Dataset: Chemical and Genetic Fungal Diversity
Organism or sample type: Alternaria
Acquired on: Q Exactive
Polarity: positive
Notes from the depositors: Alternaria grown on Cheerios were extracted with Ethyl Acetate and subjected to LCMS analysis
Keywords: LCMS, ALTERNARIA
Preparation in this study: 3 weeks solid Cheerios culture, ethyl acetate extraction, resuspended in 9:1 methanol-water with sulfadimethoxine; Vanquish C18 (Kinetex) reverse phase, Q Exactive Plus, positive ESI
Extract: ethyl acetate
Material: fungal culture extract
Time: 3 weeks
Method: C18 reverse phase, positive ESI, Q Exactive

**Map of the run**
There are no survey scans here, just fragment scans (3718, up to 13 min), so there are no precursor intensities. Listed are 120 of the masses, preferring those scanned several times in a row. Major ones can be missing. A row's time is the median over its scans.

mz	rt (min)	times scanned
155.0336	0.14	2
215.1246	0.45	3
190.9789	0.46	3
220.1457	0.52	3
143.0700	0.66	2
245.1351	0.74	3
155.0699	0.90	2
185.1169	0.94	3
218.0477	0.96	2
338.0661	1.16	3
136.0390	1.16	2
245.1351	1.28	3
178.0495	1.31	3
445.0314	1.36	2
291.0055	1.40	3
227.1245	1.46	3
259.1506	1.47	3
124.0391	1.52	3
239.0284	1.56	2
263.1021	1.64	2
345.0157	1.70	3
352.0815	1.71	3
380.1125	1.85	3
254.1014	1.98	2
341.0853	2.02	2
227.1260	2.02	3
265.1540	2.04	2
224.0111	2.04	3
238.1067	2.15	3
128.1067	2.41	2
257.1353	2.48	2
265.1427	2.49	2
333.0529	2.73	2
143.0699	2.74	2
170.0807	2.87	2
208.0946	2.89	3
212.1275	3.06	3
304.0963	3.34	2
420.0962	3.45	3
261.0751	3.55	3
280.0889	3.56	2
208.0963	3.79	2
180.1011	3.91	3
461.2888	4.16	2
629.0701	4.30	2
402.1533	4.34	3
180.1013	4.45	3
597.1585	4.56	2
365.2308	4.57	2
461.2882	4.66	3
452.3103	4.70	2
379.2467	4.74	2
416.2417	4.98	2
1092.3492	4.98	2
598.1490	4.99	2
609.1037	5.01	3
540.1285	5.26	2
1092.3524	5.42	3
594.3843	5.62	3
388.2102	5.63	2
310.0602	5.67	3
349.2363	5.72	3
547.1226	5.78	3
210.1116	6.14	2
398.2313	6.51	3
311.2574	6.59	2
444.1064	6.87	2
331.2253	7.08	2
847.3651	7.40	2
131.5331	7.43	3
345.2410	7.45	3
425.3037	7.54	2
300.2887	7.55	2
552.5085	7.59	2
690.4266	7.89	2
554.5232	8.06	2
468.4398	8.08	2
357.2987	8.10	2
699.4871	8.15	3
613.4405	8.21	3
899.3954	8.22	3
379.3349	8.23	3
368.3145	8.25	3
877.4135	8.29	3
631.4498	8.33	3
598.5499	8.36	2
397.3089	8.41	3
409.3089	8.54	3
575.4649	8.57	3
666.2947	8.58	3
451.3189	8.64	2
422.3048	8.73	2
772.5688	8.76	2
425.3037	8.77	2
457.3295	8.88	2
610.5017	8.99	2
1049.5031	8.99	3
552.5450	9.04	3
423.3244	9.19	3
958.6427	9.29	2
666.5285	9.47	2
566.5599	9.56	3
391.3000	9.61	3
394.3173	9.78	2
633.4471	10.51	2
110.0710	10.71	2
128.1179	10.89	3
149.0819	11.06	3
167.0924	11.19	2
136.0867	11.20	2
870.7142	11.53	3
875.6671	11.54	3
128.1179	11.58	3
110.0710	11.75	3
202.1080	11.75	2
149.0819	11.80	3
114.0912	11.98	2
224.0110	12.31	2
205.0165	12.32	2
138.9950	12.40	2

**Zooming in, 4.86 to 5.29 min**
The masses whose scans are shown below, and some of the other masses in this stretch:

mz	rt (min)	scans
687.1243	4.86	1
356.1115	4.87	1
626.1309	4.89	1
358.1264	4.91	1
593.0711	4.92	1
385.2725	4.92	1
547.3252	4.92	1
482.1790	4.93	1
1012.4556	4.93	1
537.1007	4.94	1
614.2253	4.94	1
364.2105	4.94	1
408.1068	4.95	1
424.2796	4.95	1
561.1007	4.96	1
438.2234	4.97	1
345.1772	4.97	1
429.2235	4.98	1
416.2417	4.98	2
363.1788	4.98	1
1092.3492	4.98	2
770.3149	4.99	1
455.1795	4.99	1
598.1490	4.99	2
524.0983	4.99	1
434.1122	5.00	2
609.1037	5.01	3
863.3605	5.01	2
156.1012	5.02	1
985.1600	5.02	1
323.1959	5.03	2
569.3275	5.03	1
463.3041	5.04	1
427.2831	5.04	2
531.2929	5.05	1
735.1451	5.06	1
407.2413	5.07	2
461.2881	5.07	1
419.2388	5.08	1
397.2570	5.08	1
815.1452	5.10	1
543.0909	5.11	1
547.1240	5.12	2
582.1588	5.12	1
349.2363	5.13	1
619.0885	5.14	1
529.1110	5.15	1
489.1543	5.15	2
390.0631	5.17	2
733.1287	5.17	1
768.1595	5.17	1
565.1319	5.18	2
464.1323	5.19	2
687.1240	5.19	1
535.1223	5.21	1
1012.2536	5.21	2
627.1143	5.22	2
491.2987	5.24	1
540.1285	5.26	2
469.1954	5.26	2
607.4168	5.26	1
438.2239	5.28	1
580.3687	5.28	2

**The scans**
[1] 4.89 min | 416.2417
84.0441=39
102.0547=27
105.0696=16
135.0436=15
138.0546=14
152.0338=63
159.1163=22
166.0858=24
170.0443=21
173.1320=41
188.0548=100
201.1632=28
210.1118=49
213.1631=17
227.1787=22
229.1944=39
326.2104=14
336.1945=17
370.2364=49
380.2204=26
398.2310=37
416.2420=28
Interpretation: C24H34NO5+; most likely C24H33NO5 as [M+H]+. No structure assigned.
Annotated peaks: m/z 416.2420 C24H34NO5+ (precursor) | m/z 398.2310 C24H32NO4+ (H2O lost) | m/z 380.2204 C24H30NO3+ (2 H2O lost) | m/z 370.2364 C23H32NO3+ (CH2O2 lost) | m/z 336.1945 C22H26NO2+ | m/z 326.2104 C21H28NO2+ (C3H6O3 lost) | m/z 229.1944 C17H25+ | m/z 227.1787 C17H23+ | m/z 213.1631 C16H21+ | m/z 210.1118 C11H16NO3+ | m/z 201.1632 C15H21+ | m/z 188.0548 C7H10NO5+ | m/z 173.1320 C13H17+ | m/z 170.0443 C7H8NO4+ | m/z 166.0858 C9H12NO2+ | m/z 159.1163 C12H15+ | m/z 152.0338 C7H6NO3+ | m/z 138.0546 C7H8NO2+ | m/z 135.0436 C8H7O2+ | m/z 105.0696 C8H9+ | m/z 102.0547 C4H8NO2+ | m/z 84.0441 C4H6NO+

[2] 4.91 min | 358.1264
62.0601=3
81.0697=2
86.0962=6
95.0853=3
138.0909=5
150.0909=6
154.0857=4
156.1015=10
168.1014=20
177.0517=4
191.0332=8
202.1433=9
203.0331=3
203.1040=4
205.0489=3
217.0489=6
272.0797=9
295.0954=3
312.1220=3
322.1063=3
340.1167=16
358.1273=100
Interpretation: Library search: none. Tentative formulas, best first: C19H20NO6+ 0.73. Top candidate: [M+H]+ of C19H19NO6. Under C19H20NO6+: fragment formulas: 340.1167 C19H18NO5+, 322.1063 C19H16NO4+, 312.1220 C18H18NO4+, 295.0954 C18H15O4+, 217.0489 C12H9O4+, 205.0489 C11H9O4+, 203.0331 C11H7O4+, 191.0332 C10H7O4+, 168.1014 C9H14NO2+, 156.1015 C8H14NO2+, 154.0857 C8H12NO2+, 150.0909 C9H12NO+, 138.0909 C8H12NO+, 95.0853 C7H11+, 86.0962 C5H12N+, 81.0697 C6H9+, 62.0601 C2H8NO+. Neutral losses: H2O to 340.1167, 2 H2O to 322.1063, CH2O2 to 312.1220.

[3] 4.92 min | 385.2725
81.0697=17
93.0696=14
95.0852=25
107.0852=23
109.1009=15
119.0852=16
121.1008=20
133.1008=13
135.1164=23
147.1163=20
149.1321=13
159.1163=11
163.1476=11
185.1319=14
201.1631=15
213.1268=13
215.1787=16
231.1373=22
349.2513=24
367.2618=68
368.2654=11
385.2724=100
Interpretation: The ion is C25H37O3+.
Annotated peaks: m/z 385.2724 C25H37O3+ (precursor) | m/z 367.2618 C25H35O2+ (H2O lost) | m/z 349.2513 C25H33O+ (2 H2O lost) | m/z 231.1373 C15H19O2+ | m/z 215.1787 C16H23+ | m/z 213.1268 C15H17O+ | m/z 201.1631 C15H21+ | m/z 185.1319 C14H17+ | m/z 163.1476 C12H19+ | m/z 159.1163 C12H15+ | m/z 149.1321 C11H17+ | m/z 147.1163 C11H15+ | m/z 135.1164 C10H15+ | m/z 133.1008 C10H13+ | m/z 121.1008 C9H13+ | m/z 119.0852 C9H11+ | m/z 109.1009 C8H13+ | m/z 107.0852 C8H11+ | m/z 95.0852 C7H11+ | m/z 93.0696 C7H9+ | m/z 81.0697 C6H9+

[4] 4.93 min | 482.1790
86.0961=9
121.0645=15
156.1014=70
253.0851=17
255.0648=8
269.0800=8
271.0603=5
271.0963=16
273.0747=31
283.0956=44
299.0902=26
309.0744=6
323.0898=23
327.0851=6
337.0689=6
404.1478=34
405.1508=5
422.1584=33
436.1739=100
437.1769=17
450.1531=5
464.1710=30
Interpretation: The ion is C26H28NO8+.
Annotated peaks: m/z 450.1531 C25H24NO7+ (CH4O lost) | m/z 436.1739 C25H26NO6+ (CH2O2 lost) | m/z 422.1584 C24H24NO6+ (C2H4O2 lost) | m/z 404.1478 C24H22NO5+ (C2H6O3 lost) | m/z 337.0689 C19H13O6+ | m/z 327.0851 C18H15O6+ | m/z 323.0898 C19H15O5+ | m/z 309.0744 C18H13O5+ | m/z 299.0902 C17H15O5+ | m/z 283.0956 C17H15O4+ | m/z 273.0747 C15H13O5+ | m/z 271.0963 C16H15O4+ | m/z 271.0603 C15H11O5+ | m/z 269.0800 C16H13O4+ | m/z 255.0648 C15H11O4+ | m/z 253.0851 C16H13O3+ | m/z 156.1014 C8H14NO2+ | m/z 121.0645 C8H9O+ | m/z 86.0961 C5H12N+

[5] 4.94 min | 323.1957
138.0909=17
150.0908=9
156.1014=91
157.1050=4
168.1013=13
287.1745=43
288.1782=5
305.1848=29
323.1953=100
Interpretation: Best ion formula, uncertain: C17H27N2O4+.
Annotated peaks: m/z 323.1953 C17H27N2O4+ (precursor) | m/z 305.1848 C17H25N2O3+ (H2O lost) | m/z 287.1745 C17H23N2O2+ (2 H2O lost) | m/z 168.1013 C9H14NO2+ | m/z 156.1014 C8H14NO2+ | m/z 150.0908 C9H12NO+ | m/z 138.0909 C8H12NO+

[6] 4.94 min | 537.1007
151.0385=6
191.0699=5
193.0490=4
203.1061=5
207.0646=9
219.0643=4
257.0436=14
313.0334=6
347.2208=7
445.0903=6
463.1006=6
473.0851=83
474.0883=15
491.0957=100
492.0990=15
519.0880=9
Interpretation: C27H21O12+; most likely C27H20O12 as [M+H]+. No structure assigned.
Annotated peaks: m/z 491.0957 C26H19O10+ (CH2O2 lost) | m/z 473.0851 C26H17O9+ (CH2O2 + H2O lost) | m/z 463.1006 C25H19O9+ (C2H2O3 lost) | m/z 445.0903 C25H17O8+ (C2H4O4 lost) | m/z 313.0334 C16H9O7+ | m/z 257.0436 C14H9O5+ | m/z 219.0643 C12H11O4+ | m/z 207.0646 C11H11O4+ | m/z 193.0490 C10H9O4+ | m/z 191.0699 C11H11O3+ | m/z 151.0385 C8H7O3+

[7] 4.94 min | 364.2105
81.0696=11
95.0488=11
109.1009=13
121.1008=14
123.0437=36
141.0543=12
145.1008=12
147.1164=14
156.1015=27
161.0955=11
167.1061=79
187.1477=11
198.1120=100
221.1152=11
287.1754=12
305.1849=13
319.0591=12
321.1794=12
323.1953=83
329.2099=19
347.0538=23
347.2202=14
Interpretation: The ion is C20H30NO5+.
Annotated peaks: m/z 198.1120 C10H16NO3+ | m/z 187.1477 C14H19+ | m/z 167.1061 C10H15O2+ | m/z 161.0955 C11H13O+ | m/z 156.1015 C8H14NO2+ | m/z 147.1164 C11H15+ | m/z 145.1008 C11H13+ | m/z 141.0543 C7H9O3+ | m/z 123.0437 C7H7O2+ | m/z 121.1008 C9H13+ | m/z 109.1009 C8H13+ | m/z 95.0488 C6H7O+ | m/z 81.0696 C6H9+

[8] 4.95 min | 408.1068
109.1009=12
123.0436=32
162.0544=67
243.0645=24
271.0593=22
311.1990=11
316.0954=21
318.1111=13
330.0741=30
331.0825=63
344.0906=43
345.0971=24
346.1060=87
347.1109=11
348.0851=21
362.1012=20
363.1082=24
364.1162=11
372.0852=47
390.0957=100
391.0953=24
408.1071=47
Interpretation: C22H18NO7+; most likely C22H17NO7 as [M+H]+. No structure assigned.
Annotated peaks: m/z 408.1071 C22H18NO7+ (precursor) | m/z 390.0957 C22H16NO6+ (H2O lost) | m/z 372.0852 C22H14NO5+ (2 H2O lost) | m/z 364.1162 C21H18NO5+ (CO2 lost) | m/z 363.1082 C21H17NO5+• | m/z 362.1012 C21H16NO5+ (CH2O2 lost) | m/z 348.0851 C20H14NO5+ (C2H4O2 lost) | m/z 346.1060 C21H16NO4+ (CH2O3 lost) | m/z 344.0906 C21H14NO4+ (CH2O2 + H2O lost) | m/z 331.0825 C20H13NO4+• | m/z 330.0741 C20H12NO4+ (C2H6O3 lost) | m/z 318.1111 C20H16NO3+ (C2H2O4 lost) | m/z 316.0954 C20H14NO3+ (C2H4O4 lost) | m/z 271.0593 C15H11O5+ | m/z 243.0645 C14H11O4+ | m/z 162.0544 C9H8NO2+ | m/z 123.0436 C7H7O2+

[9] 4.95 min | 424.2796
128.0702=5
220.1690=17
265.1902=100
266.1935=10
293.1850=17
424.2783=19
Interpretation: C22H38N3O5+; most likely C22H37N3O5 as [M+H]+. No structure assigned. Likely class: Carboxylic acids and derivatives.
Annotated peaks: m/z 424.2783 C22H38N3O5+ (precursor) | m/z 293.1850 C16H25N2O3+ | m/z 265.1902 C15H25N2O2+ | m/z 220.1690 C14H22NO+ | m/z 128.0702 C6H10NO2+

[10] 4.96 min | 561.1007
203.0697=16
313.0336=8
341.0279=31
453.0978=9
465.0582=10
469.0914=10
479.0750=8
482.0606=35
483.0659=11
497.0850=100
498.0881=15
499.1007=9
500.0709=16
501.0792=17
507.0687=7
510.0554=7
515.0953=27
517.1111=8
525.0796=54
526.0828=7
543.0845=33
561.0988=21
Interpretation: C29H21O12+; most likely C29H20O12 as [M+H]+. No structure assigned.
Annotated peaks: m/z 561.0988 C29H21O12+ (precursor) | m/z 525.0796 C29H17O10+ (2 H2O lost) | m/z 517.1111 C28H21O10+ (CO2 lost) | m/z 515.0953 C28H19O10+ (CH2O2 lost) | m/z 507.0687 C29H15O9+ (3 H2O lost) | m/z 501.0792 C27H17O10+ (C2H4O2 lost) | m/z 500.0709 C27H16O10+• | m/z 499.1007 C28H19O9+ (CH2O3 lost) | m/z 497.0850 C28H17O9+ (CH2O2 + H2O lost) | m/z 482.0606 C27H14O9+• | m/z 479.0750 C28H15O8+ | m/z 469.0914 C27H17O8+ (C2H4O4 lost) | m/z 341.0279 C17H9O8+ | m/z 313.0336 C16H9O7+ | m/z 203.0697 C12H11O3+

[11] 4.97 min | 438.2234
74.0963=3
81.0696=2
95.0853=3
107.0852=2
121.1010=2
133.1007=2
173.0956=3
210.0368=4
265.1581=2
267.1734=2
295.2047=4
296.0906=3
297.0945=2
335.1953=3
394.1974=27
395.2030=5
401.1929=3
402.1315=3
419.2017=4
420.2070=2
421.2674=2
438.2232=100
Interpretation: Comes out with scan 1, and the two masses fit one molecule, C24H33NO5, as [M+H]+ there and [M+Na]+ here. That would make the ion C24H33NNaO5+.
Annotated peaks: m/z 438.2232 C24H33NNaO5+ (precursor) | m/z 394.1974 C22H29NNaO4+ (C2H4O lost) | m/z 295.2047 C21H27O+ | m/z 267.1734 C19H23O+ | m/z 265.1581 C19H21O+ | m/z 210.0368 C7H9NNaO5+ | m/z 173.0956 C12H13O+ | m/z 133.1007 C10H13+ | m/z 121.1010 C9H13+ | m/z 107.0852 C8H11+ | m/z 95.0853 C7H11+ | m/z 81.0696 C6H9+ | m/z 74.0963 C4H12N+

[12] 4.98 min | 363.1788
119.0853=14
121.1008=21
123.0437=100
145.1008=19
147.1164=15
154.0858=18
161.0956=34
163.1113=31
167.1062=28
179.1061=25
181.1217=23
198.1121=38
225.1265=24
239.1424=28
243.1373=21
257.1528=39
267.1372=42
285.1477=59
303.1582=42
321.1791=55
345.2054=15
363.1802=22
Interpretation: C20H27O6+; most likely C20H26O6 as [M+H]+. No structure assigned.
Annotated peaks: m/z 363.1802 C20H27O6+ (precursor) | m/z 303.1582 C18H23O4+ (C2H4O2 lost) | m/z 285.1477 C18H21O3+ (C2H6O3 lost) | m/z 267.1372 C18H19O2+ | m/z 257.1528 C17H21O2+ | m/z 243.1373 C16H19O2+ | m/z 239.1424 C17H19O+ | m/z 225.1265 C16H17O+ | m/z 181.1217 C11H17O2+ | m/z 179.1061 C11H15O2+ | m/z 167.1062 C10H15O2+ | m/z 163.1113 C11H15O+ | m/z 161.0956 C11H13O+ | m/z 147.1164 C11H15+ | m/z 145.1008 C11H13+ | m/z 123.0437 C7H7O2+ | m/z 121.1008 C9H13+ | m/z 119.0853 C9H11+

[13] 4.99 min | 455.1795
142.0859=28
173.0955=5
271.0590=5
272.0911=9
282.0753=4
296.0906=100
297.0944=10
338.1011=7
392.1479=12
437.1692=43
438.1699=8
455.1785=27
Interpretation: C24H27N2O7+; most likely C24H26N2O7 as [M+H]+. No structure assigned.
Annotated peaks: m/z 455.1785 C24H27N2O7+ (precursor) | m/z 437.1692 C24H25N2O6+ (H2O lost) | m/z 392.1479 C23H22NO5+ (CH5NO2 lost) | m/z 338.1011 C19H16NO5+ | m/z 296.0906 C17H14NO4+ | m/z 282.0753 C16H12NO4+ | m/z 272.0911 C15H14NO4+ | m/z 271.0590 C15H11O5+ | m/z 173.0955 C12H13O+ | m/z 142.0859 C7H12NO2+
Chance of each structure for C24H26N2O7 [M+H]+: 21% CCC(C)C(NC(=O)CNC(=O)COc1ccc2c(oc(=O)c3ccccc32)c1C)C(=O)O | 79% other

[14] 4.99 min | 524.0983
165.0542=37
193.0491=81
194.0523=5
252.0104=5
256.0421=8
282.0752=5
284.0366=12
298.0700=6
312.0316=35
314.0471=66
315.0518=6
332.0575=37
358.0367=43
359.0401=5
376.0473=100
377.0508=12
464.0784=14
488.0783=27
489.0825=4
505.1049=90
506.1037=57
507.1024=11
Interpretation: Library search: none. No formula scored well. Neutral losses: 2 H2O to 488.0783, C2H4O2 to 464.0784.

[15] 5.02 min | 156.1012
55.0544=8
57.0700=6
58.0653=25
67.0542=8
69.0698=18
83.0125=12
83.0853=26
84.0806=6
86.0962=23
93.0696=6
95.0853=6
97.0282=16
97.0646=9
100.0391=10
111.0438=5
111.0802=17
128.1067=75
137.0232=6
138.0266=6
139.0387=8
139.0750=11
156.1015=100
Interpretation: Tentatively Bemegride, CCC1(C)CC(=O)NC(=O)C1 or a related isomer (C8H13NO2, [M+H]+).
Annotated peaks: m/z 156.1015 C8H14NO2+ (precursor) | m/z 139.0750 C8H11O2+ (NH3 lost) | m/z 128.1067 C7H14NO+ (CO lost) | m/z 111.0802 C7H11O+ (CH3NO lost) | m/z 111.0438 C6H7O2+ (C2H7N lost) | m/z 100.0391 C4H6NO2+ (C4H8 lost) | m/z 97.0646 C6H9O+ (C2H5NO lost) | m/z 97.0282 C5H5O2+ (C3H9N lost) | m/z 95.0853 C7H11+ (CH3NO2 lost) | m/z 93.0696 C7H9+ (CH5NO2 lost) | m/z 86.0962 C5H12N+ (C3H2O2 lost) | m/z 84.0806 C5H10N+ (C3H4O2 lost) | m/z 83.0853 C6H11+ (C2H3NO2 lost) | m/z 83.0125 C4H3O2+ (C4H11N lost) | m/z 69.0698 C5H9+ (C3H5NO2 lost) | m/z 67.0542 C5H7+ (C3H7NO2 lost) | m/z 58.0653 C3H8N+ (C5H6O2 lost) | m/z 57.0700 C4H9+ (C4H5NO2 lost) | m/z 55.0544 C4H7+
Chance of each structure for C8H13NO2 [M+H]+: 35% Bemegride, CCC1(C)CC(=O)NC(=O)C1 | 5% 3,3-diethylpyrrolidine-2,5-dione, CCC1(CC)CC(=O)NC1=O | 60% other

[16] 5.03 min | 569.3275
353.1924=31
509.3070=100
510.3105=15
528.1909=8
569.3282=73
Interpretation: C28H50NaO10+; most likely C28H50O10 as [M+Na]+. No structure assigned. Likely class: Prenol lipids.
Annotated peaks: m/z 569.3282 C28H50NaO10+ (precursor) | m/z 509.3070 C26H46NaO8+ (C2H4O2 lost) | m/z 353.1924 C17H30NaO6+
Chance of each structure for C28H50O10 [M+Na]+: 18% Cosmosporaside H, CC(=O)OC(CC(O)C(C)(O)CCC=C(C)C)C(C)=CCOC(C(O)CO)C(O)C(CO)OCC=C(C)C | 82% other

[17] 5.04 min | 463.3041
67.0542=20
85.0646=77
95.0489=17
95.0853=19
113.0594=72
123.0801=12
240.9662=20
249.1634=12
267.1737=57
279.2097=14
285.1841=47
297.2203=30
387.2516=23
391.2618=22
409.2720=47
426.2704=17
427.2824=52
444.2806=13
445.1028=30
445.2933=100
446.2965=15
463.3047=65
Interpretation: The ion is C27H43O6+. Likely class: Steroids and steroid derivatives.
Annotated peaks: m/z 463.3047 C27H43O6+ (precursor) | m/z 445.2933 C27H41O5+ (H2O lost) | m/z 427.2824 C27H39O4+ (2 H2O lost) | m/z 409.2720 C27H37O3+ (3 H2O lost) | m/z 391.2618 C27H35O2+ | m/z 387.2516 C24H35O4+ (C3H8O2 lost) | m/z 297.2203 C21H29O+ | m/z 285.1841 C19H25O2+ | m/z 249.1634 C19H21+ | m/z 123.0801 C8H11O+ | m/z 113.0594 C6H9O2+ | m/z 95.0853 C7H11+ | m/z 95.0489 C6H7O+ | m/z 85.0646 C5H9O+ | m/z 67.0542 C5H7+

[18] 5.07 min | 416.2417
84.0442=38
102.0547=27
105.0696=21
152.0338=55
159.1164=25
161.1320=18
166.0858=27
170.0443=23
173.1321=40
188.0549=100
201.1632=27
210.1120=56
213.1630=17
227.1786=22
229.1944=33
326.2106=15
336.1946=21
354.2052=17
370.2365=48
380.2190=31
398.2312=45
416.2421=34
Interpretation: C24H34NO5+; most likely C24H33NO5 as [M+H]+. No structure assigned.
Annotated peaks: m/z 416.2421 C24H34NO5+ (precursor) | m/z 398.2312 C24H32NO4+ (H2O lost) | m/z 370.2365 C23H32NO3+ (CH2O2 lost) | m/z 354.2052 C22H28NO3+ (C2H6O2 lost) | m/z 336.1946 C22H26NO2+ | m/z 326.2106 C21H28NO2+ (C3H6O3 lost) | m/z 229.1944 C17H25+ | m/z 227.1786 C17H23+ | m/z 213.1630 C16H21+ | m/z 210.1120 C11H16NO3+ | m/z 201.1632 C15H21+ | m/z 188.0549 C7H10NO5+ | m/z 173.1321 C13H17+ | m/z 170.0443 C7H8NO4+ | m/z 166.0858 C9H12NO2+ | m/z 161.1320 C12H17+ | m/z 159.1164 C12H15+ | m/z 152.0338 C7H6NO3+ | m/z 105.0696 C8H9+ | m/z 102.0547 C4H8NO2+ | m/z 84.0442 C4H6NO+

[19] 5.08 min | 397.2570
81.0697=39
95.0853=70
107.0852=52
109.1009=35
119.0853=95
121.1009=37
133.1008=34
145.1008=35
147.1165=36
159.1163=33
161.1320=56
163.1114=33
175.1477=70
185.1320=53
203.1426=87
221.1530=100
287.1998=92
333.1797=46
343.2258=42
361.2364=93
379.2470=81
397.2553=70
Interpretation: The ion is C22H37O6+.
Annotated peaks: m/z 397.2553 C22H37O6+ (precursor) | m/z 379.2470 C22H35O5+ (H2O lost) | m/z 361.2364 C22H33O4+ (2 H2O lost) | m/z 343.2258 C22H31O3+ (3 H2O lost) | m/z 287.1998 C19H27O2+ | m/z 221.1530 C14H21O2+ | m/z 203.1426 C14H19O+ | m/z 185.1320 C14H17+ | m/z 175.1477 C13H19+ | m/z 163.1114 C11H15O+ | m/z 161.1320 C12H17+ | m/z 159.1163 C12H15+ | m/z 147.1165 C11H15+ | m/z 145.1008 C11H13+ | m/z 133.1008 C10H13+ | m/z 121.1009 C9H13+ | m/z 119.0853 C9H11+ | m/z 109.1009 C8H13+ | m/z 107.0852 C8H11+ | m/z 95.0853 C7H11+ | m/z 81.0697 C6H9+

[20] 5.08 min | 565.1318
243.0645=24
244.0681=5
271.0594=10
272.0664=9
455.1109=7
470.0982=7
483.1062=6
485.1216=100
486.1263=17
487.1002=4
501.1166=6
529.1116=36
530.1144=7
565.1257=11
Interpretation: C29H25O12+; most likely C29H24O12 as [M+H]+. No structure assigned.
Annotated peaks: m/z 529.1116 C29H21O10+ (2 H2O lost) | m/z 501.1166 C28H21O9+ (CH2O2 + H2O lost) | m/z 487.1002 C27H19O9+ (C2H6O3 lost) | m/z 485.1216 C28H21O8+ (CH4O4 lost) | m/z 483.1062 C28H19O8+ | m/z 455.1109 C27H19O7+ | m/z 271.0594 C15H11O5+ | m/z 243.0645 C14H11O4+
Chance of each structure for C29H24O12 [M+H]+: 13% COc1cc(O)c(C(=O)O)c(-c2c(C)cc(O)c(O)c2-c2c(O)c(O)cc(C)c2-c2cc(O)cc(O)c2C(=O)O)c1 (in silico) | 87% other

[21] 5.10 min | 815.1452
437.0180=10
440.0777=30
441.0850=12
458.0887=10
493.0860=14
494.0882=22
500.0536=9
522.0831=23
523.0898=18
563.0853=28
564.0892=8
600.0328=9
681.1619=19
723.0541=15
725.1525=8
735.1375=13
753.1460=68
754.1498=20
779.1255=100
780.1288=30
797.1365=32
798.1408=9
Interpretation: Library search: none. No formula scored well. Neutral losses: H2O to 797.1365, 2 H2O to 779.1255.

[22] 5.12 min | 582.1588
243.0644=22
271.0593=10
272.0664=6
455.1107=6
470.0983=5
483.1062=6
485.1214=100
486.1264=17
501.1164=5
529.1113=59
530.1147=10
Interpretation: Elutes with scan 20, and the two masses fit one molecule, C29H24O12, as [M+H]+ there and [M+NH4]+ here. That would make the ion C29H28NO12+.
Annotated peaks: m/z 529.1113 C29H21O10+ (2 H2O + NH3 lost) | m/z 501.1164 C28H21O9+ | m/z 485.1214 C28H21O8+ | m/z 483.1062 C28H19O8+ | m/z 455.1107 C27H19O7+ | m/z 271.0593 C15H11O5+ | m/z 243.0644 C14H11O4+

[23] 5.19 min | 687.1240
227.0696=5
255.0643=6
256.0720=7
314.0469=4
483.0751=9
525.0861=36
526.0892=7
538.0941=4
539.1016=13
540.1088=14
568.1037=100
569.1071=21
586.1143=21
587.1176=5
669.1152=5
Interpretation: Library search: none. Tentative formulas, best first: C25H27N4O19+ 0.28.

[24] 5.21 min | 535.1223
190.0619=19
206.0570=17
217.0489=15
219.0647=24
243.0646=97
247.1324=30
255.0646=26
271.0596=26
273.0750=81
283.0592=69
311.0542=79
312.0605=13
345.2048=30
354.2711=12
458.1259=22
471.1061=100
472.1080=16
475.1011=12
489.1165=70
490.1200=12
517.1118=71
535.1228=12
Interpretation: C28H23O11+; most likely C28H22O11 as [M+H]+. No structure assigned.
Annotated peaks: m/z 535.1228 C28H23O11+ (precursor) | m/z 517.1118 C28H21O10+ (H2O lost) | m/z 489.1165 C27H21O9+ (CH2O2 lost) | m/z 475.1011 C26H19O9+ (C2H4O2 lost) | m/z 471.1061 C27H19O8+ (CH2O2 + H2O lost) | m/z 311.0542 C17H11O6+ | m/z 283.0592 C16H11O5+ | m/z 273.0750 C15H13O5+ | m/z 271.0596 C15H11O5+ | m/z 255.0646 C15H11O4+ | m/z 243.0646 C14H11O4+ | m/z 219.0647 C12H11O4+ | m/z 217.0489 C12H9O4+ | m/z 206.0570 C11H10O4+• | m/z 190.0619 C11H10O3+•
Chance of each structure for C28H22O11 [M+H]+: 18% ustilaginoidin I, Cc1cc(=O)c2c(O)c3c(cc2o1)C(c1c(O)cc(O)c2c(O)c4c(cc12)OC(CO)CC4=O)C(O)=CC3O | 82% other

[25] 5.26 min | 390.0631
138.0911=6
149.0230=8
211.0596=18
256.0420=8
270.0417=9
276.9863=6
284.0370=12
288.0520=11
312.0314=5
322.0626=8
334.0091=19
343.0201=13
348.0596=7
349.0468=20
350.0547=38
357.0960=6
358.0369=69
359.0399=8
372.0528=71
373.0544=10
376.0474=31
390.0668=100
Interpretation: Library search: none. No formula scored well. Neutral losses: H2O to 372.0528, CH4O to 358.0369. Fragments with one fitting formula: 138.0911 C8H12NO+.

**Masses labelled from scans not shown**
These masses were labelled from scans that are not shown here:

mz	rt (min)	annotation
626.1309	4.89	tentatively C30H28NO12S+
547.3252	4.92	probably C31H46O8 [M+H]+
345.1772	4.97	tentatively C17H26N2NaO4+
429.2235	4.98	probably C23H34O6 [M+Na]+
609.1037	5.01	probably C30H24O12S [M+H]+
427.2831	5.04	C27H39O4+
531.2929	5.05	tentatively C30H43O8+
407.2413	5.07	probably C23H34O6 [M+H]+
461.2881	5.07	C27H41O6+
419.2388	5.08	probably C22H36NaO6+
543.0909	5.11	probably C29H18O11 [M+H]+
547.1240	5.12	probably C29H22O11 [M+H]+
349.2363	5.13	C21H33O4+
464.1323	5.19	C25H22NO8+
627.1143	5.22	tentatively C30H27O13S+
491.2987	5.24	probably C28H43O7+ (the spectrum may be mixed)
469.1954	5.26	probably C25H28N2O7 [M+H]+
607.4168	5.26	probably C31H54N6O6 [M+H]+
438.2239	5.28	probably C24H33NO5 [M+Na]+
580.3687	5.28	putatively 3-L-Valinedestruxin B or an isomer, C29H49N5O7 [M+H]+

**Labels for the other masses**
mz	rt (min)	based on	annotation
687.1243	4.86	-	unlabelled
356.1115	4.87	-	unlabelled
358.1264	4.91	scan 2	unlabelled
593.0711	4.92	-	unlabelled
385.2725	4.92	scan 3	C25H37O3+
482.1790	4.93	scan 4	C26H28NO8+
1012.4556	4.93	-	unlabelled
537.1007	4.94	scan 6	probably C27H20O12 [M+H]+
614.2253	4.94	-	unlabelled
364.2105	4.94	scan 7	C20H30NO5+
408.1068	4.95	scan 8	probably C22H17NO7 [M+H]+
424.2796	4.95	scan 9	probably C22H37N3O5 [M+H]+
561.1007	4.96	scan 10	probably C29H20O12 [M+H]+
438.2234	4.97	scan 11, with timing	probably [M+Na]+ of the molecule that gives 416.2417 (C24H33NO5)
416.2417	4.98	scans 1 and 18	probably C24H33NO5 [M+H]+
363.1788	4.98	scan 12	probably C20H26O6 [M+H]+
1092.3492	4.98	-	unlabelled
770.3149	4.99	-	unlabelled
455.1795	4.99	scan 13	probably C24H26N2O7 [M+H]+
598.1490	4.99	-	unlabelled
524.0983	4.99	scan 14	unlabelled
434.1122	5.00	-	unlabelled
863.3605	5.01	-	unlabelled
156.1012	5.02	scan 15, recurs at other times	tentatively Bemegride or an isomer, C8H13NO2 [M+H]+ (perhaps background, or a peak's tail)
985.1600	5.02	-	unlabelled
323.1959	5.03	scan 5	tentatively C17H27N2O4+
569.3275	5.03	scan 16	probably C28H50O10 [M+Na]+
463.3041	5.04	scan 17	C27H43O6+
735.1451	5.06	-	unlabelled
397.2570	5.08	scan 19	C22H37O6+
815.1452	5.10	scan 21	unlabelled
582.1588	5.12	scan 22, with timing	probably [M+NH4]+ of the molecule that gives 565.1319 (C29H24O12)
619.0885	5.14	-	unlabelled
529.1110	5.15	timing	probably [M+H-2H2O]+ of the molecule that gives 565.1319 (C29H24O12)
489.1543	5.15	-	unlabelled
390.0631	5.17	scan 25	unlabelled
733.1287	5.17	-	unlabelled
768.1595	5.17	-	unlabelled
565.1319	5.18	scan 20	probably C29H24O12 [M+H]+
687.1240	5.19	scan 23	unlabelled
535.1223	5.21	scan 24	probably C28H22O11 [M+H]+
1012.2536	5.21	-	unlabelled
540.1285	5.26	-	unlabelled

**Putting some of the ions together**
- At 4.98 min, 2 masses probably come from one molecule, C24H33NO5: 416.2417 [M+H]+ and 438.2234 [M+Na]+.
- At 5.18 min, 3 masses probably come from one molecule, C29H24O12: 565.1319 [M+H]+, 582.1588 [M+NH4]+ and 529.1110 [M+H-2H2O]+.